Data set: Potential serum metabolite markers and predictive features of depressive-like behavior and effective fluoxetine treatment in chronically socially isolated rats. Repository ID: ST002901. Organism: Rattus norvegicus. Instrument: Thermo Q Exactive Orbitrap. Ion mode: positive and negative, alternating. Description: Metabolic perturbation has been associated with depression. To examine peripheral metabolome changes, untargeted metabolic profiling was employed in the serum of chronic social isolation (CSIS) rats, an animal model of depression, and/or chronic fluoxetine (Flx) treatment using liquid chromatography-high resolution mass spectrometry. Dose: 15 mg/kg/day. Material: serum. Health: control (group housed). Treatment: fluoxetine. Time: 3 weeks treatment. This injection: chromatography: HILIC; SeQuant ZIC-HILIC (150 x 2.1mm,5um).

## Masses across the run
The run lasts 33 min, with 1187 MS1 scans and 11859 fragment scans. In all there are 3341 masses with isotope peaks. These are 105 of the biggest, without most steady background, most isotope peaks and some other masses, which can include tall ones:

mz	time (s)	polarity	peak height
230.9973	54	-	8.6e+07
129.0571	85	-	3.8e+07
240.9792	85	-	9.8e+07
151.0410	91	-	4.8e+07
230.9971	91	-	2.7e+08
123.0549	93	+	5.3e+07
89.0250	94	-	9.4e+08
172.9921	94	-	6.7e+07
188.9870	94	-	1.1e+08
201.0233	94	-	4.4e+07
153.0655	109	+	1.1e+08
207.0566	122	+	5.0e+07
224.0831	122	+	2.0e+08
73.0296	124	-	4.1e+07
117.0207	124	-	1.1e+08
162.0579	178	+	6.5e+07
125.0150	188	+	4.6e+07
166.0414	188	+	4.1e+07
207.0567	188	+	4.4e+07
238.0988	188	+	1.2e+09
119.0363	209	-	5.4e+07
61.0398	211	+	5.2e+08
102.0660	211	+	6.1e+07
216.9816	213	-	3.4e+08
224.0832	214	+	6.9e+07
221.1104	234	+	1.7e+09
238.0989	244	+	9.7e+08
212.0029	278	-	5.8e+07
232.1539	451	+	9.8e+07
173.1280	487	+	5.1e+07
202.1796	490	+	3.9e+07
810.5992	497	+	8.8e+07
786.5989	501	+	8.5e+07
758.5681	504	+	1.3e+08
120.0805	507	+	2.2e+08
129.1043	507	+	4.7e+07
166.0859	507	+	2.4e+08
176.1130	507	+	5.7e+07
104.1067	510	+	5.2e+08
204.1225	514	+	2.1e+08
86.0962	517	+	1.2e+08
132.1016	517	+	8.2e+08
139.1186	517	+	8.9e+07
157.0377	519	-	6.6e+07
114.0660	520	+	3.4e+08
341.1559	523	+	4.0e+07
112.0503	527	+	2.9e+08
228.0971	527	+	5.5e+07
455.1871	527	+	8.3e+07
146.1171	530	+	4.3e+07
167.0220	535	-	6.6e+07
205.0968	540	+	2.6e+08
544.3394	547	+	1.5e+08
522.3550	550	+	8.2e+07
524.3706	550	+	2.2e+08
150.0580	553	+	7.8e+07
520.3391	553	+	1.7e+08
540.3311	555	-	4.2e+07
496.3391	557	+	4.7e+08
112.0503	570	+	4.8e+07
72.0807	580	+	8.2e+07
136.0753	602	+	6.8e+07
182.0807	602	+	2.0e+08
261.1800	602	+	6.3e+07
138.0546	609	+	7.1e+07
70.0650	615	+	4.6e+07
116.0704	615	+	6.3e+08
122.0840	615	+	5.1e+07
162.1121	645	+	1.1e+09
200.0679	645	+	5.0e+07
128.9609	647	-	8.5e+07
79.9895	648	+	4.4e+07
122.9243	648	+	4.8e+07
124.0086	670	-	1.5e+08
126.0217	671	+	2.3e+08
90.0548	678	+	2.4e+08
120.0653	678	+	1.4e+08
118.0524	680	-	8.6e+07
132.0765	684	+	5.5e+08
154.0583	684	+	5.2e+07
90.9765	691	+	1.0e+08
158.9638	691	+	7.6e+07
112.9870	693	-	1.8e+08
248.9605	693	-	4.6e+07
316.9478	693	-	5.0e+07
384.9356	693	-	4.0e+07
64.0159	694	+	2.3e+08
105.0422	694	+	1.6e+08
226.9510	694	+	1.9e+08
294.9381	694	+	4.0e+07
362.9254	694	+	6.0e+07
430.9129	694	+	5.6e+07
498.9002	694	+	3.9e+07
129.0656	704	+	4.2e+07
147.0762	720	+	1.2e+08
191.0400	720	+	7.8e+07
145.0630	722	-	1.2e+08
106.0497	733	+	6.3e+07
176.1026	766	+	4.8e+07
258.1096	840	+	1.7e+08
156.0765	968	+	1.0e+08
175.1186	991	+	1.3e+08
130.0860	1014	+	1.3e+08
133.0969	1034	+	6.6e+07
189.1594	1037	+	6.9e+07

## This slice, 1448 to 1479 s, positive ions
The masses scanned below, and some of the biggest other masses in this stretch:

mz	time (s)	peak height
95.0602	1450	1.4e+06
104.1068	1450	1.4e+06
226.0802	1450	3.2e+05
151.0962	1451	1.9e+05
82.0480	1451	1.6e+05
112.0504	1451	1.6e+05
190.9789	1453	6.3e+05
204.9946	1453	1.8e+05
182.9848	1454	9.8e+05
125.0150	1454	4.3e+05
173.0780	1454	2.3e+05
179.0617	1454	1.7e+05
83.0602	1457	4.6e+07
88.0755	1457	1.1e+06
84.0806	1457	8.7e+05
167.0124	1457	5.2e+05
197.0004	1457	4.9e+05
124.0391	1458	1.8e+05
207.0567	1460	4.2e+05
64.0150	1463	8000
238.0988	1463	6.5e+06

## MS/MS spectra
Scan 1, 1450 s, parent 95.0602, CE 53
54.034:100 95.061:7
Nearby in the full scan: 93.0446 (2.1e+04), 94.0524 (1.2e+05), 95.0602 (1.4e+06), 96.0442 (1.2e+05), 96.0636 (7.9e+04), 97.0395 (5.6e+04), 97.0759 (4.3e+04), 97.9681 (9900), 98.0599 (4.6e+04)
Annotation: Ion formula C5H7N2+; adduct and structure open. A better scan would help confirm this.

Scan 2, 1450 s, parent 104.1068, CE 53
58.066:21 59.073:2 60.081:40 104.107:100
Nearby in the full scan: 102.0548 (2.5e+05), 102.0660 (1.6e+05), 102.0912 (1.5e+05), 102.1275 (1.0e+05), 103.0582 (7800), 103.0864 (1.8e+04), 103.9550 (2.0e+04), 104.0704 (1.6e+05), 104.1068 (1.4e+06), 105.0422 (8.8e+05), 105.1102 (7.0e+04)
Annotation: Neutral losses: C2H6O to 58.066. Tentatively Choline, C[N+](C)(C)CCO or a related isomer (C5H14NO, [M]+). Class: Organonitrogen compounds.
Structure candidates for C5H14NO [M]+, most likely first:
- 48% Choline, C[N+](C)(C)CCO
- 52% other

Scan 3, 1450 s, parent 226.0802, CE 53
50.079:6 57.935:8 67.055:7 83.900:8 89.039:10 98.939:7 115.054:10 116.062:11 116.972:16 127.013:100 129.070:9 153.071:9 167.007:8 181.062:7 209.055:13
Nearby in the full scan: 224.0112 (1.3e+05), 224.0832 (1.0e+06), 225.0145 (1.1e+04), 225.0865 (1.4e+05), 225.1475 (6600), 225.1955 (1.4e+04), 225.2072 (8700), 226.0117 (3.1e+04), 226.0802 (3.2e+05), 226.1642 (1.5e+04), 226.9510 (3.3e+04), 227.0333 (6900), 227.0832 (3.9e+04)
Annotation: Neutral losses: NH3 to 209.055. Ion formula C12H15ClNO+; adduct and structure open. What was isolated is the M+2 isotope of that ion.

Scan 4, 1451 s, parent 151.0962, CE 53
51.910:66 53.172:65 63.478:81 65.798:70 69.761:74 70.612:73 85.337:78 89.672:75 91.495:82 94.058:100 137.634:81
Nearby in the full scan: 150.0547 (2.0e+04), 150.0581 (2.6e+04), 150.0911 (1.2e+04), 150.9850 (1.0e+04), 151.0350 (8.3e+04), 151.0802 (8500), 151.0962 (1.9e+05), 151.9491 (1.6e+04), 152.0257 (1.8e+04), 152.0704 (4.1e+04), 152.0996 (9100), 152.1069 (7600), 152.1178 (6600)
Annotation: Best ion formula, uncertain: C6H15O4+. A better scan would help confirm this. Some main peaks are unassigned, so the spectrum may be mixed.

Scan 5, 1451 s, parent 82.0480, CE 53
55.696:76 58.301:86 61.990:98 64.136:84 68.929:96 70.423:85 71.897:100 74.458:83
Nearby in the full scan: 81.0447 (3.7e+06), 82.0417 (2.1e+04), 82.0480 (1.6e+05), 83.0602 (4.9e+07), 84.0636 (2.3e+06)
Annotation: Best ion formula, uncertain: C4H5N2+. What was isolated is the M+1 isotope of that ion.

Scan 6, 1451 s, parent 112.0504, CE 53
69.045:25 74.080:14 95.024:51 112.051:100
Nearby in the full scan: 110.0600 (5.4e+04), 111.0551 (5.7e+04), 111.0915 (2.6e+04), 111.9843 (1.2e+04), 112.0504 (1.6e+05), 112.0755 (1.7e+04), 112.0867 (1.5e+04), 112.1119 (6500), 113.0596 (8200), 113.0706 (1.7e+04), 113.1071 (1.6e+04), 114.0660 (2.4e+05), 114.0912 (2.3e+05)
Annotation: Ion C4H6N3O+, likely [M+H]+ of C4H5N3O; structure open.
Structure candidates for C4H5N3O [M+H]+, most likely first:
- 41% Cytosine, N=c1ccnc(O)[nH]1
- 10% Imexon, NC1=NC(=O)N2CC12
- 49% other

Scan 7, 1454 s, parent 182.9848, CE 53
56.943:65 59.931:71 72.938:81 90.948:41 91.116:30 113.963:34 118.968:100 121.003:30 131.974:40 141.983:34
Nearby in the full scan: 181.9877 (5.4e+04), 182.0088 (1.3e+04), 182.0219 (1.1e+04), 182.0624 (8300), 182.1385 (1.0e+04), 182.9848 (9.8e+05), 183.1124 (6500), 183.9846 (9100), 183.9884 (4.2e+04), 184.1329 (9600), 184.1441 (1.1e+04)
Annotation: Likely inorganic or metal-containing ion.

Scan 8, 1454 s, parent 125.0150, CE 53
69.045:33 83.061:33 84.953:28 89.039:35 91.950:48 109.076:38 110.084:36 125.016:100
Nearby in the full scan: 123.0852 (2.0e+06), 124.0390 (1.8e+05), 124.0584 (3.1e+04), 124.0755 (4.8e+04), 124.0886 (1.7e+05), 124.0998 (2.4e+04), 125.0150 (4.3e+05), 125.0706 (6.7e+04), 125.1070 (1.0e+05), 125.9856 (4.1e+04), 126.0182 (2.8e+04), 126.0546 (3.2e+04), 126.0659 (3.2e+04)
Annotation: Neutral losses: HCl to 89.039. Best ion formula, uncertain: C7H6Cl+. A better scan would help confirm this.

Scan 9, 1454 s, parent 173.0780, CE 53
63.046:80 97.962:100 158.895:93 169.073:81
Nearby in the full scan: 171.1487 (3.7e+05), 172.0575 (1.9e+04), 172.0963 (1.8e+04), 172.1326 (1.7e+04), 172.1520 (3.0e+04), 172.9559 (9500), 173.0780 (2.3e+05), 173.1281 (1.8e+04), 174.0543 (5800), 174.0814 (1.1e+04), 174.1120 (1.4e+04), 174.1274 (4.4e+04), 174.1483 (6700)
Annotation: Best ion formula, uncertain: C6H14NaO4+. Another ion of the same compound would help confirm this. Some main peaks are unassigned, so the spectrum may be mixed.

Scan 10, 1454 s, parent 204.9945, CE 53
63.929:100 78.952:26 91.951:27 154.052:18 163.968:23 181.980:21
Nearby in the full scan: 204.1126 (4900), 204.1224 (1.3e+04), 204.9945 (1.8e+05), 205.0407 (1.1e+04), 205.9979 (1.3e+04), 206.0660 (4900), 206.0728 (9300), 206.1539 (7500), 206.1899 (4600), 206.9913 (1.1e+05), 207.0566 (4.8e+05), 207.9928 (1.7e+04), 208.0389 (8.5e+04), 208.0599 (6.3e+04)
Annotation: Likely inorganic or metal-containing ion.

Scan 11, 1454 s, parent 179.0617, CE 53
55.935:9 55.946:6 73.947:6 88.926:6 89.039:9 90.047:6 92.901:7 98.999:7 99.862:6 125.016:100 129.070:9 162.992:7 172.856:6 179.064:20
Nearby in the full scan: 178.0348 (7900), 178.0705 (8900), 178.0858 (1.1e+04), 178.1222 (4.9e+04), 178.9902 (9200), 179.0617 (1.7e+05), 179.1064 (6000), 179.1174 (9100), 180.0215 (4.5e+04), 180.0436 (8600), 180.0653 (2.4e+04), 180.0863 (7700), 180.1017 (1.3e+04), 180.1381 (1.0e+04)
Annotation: Ion formula C11H12Cl+; adduct and structure open. Class: Benzene and substituted derivatives.
Structure candidates for C11H13ClO [M+H-H2O]+, most likely first:
- 3% 1-(2-chlorophenyl)cyclopentan-1-ol, OC1(c2ccccc2Cl)CCCC1
- 3% (2-chlorophenyl)-cyclobutylmethanol, OC(c1ccccc1Cl)C1CCC1
- 3% 1-[(2-chlorophenyl)methyl]cyclobutan-1-ol, OC1(Cc2ccccc2Cl)CCC1
- 3% (4-chlorophenyl)-cyclobutylmethanol, OC(c1ccc(Cl)cc1)C1CCC1
- 88% other

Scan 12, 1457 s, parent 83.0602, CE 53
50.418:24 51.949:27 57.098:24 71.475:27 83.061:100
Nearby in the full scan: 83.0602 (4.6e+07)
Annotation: Ion formula C4H7N2+; adduct and structure open. A better scan would help confirm this. Some main peaks are unassigned, so the spectrum may be mixed.

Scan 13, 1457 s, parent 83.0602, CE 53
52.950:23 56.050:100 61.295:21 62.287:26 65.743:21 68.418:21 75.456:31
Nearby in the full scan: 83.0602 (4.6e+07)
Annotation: Neutral losses: HCN to 56.050. Ion formula C4H7N2+; adduct and structure open. A better scan would help confirm this. Some main peaks are unassigned, so the spectrum may be mixed.

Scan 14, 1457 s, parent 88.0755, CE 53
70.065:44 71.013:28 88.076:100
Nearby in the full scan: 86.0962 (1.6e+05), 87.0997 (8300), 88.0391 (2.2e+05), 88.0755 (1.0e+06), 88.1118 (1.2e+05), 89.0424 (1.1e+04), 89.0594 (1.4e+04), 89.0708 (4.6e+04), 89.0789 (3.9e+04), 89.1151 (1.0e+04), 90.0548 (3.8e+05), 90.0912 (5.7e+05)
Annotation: Neutral losses: H2O to 70.065. Ion C4H10NO+, likely [M+H]+ of C4H9NO; structure open.
Structure candidates for C4H9NO [M+H]+, most likely first:
- 26% 2-(1-Aziridinyl)ethanol, OCCN1CC1
- 5% (1-methylaziridin-2-yl)methanol, CN1CC1CO
- 5% 1-(methylamino)prop-2-en-1-ol, C=CC(O)NC
- 64% other

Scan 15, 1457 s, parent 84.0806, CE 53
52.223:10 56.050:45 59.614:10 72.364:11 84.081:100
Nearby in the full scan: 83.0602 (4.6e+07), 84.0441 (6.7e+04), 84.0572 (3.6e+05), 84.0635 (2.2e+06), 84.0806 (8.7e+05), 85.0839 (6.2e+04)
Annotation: Neutral losses: C2H4 to 56.050. Ion formula C5H10N+; adduct and structure open. A better scan would help confirm this. The spectrum may be mixed.
Structure candidates, most likely first:
- 24% Prolinol, OCC1CCCN1 as [M+H-H2O]+
- 9% piperidin-3-ol, OC1CCCNC1 as [M+H-H2O]+
- 4% Tetrahydropyridine, C1=CNCCC1 as [M+H]+
- 63% other

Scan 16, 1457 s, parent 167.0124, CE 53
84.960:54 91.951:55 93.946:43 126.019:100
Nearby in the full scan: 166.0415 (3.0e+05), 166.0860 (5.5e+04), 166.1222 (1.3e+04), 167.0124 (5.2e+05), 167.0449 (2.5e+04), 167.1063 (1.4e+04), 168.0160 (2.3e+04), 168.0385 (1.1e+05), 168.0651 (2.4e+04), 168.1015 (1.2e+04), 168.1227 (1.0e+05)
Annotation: Likely inorganic or metal-containing ion.

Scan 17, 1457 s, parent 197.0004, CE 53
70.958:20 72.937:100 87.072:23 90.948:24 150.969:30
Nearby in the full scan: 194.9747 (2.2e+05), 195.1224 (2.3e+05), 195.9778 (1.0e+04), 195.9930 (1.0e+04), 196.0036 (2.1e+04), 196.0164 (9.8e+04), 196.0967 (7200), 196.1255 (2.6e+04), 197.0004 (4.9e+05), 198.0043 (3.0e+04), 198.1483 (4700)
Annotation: Likely inorganic or metal-containing ion.

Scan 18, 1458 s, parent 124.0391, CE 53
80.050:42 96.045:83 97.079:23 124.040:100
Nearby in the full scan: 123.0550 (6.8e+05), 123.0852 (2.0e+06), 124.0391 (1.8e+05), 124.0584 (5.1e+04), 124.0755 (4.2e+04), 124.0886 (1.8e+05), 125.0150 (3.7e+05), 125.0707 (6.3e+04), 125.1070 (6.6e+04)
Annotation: Neutral losses: CO to 96.045, CO2 to 80.050. Ion C6H6NO2+, likely [M+H]+ of C6H5NO2; structure open. The spectrum may be mixed.
Structure candidates for C6H5NO2 [M+H]+, most likely first:
- 48% nicotinic acid, O=C(O)c1cccnc1
- 14% Isonicotinic acid, O=C(O)c1ccncc1
- 4% Picolinic acid, O=C(O)c1ccccn1
- 34% other

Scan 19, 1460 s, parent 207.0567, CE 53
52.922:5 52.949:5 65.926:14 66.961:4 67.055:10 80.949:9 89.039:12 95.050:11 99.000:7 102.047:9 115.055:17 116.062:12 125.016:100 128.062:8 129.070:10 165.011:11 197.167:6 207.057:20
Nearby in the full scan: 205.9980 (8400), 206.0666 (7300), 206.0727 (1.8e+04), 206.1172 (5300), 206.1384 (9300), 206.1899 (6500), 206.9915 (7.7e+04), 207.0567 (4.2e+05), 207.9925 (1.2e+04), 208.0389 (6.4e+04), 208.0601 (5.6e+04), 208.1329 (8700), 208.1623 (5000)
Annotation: Ion formula C12H12ClO+; adduct and structure open.

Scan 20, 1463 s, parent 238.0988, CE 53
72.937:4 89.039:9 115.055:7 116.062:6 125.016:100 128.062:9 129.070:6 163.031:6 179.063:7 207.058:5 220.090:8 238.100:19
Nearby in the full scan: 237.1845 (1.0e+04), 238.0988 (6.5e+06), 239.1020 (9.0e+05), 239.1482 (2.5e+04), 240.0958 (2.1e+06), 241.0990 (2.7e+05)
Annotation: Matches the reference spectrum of Ketamine. Formula C13H16ClNO, ion [M+H]+, structure c1(Cl)ccccc1C1(NC)CCCCC1=O.

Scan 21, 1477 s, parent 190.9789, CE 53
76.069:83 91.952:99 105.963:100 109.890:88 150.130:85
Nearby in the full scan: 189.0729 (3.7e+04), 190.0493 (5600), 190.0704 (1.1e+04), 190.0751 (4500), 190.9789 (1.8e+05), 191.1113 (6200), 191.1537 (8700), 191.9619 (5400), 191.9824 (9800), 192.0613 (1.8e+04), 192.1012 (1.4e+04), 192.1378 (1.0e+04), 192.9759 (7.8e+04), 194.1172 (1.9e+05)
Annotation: Likely inorganic or metal-containing ion.

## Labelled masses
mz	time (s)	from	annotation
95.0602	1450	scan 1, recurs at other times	probably C5H7N2+ (perhaps background, or a peak's tail)
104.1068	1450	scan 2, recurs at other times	tentatively Choline or an isomer, C5H14NO [M]+ (perhaps background, or a peak's tail)
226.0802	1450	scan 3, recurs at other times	perhaps an isotope peak of C12H15ClNO+ (perhaps background, or a peak's tail)
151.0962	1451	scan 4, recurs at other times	tentatively C6H15O4+ (the spectrum may be mixed) (perhaps background, or a peak's tail)
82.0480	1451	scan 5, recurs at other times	perhaps an isotope peak of C4H5N2+ (perhaps background, or a peak's tail)
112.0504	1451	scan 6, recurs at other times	probably C4H5N3O [M+H]+ (perhaps background, or a peak's tail)
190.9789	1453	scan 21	probably an inorganic or metal-containing ion
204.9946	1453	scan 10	probably an inorganic or metal-containing ion
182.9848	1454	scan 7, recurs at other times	probably an inorganic or metal-containing ion (perhaps background, or a peak's tail)
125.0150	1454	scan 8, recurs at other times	tentatively C7H6Cl+ (perhaps background, or a peak's tail)
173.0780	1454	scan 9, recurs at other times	tentatively C6H14NaO4+ (the spectrum may be mixed) (perhaps background, or a peak's tail)
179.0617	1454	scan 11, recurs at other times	C11H12Cl+ (perhaps background, or a peak's tail)
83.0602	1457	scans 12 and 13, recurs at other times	probably C4H7N2+ (the spectrum may be mixed) (perhaps background, or a peak's tail)
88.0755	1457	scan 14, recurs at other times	probably C4H9NO [M+H]+ (perhaps background, or a peak's tail)
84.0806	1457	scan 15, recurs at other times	probably C5H10N+ (the spectrum may be mixed) (perhaps background, or a peak's tail)
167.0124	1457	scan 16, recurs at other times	probably an inorganic or metal-containing ion (perhaps background, or a peak's tail)
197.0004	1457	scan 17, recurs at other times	probably an inorganic or metal-containing ion (perhaps background, or a peak's tail)
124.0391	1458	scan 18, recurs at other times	probably C6H5NO2 [M+H]+ (the spectrum may be mixed) (perhaps background, or a peak's tail)
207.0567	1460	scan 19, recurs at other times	C12H12ClO+ (perhaps background, or a peak's tail)
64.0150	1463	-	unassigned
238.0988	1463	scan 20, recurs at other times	putatively Ketamine, C13H16ClNO [M+H]+ (perhaps background, or a peak's tail)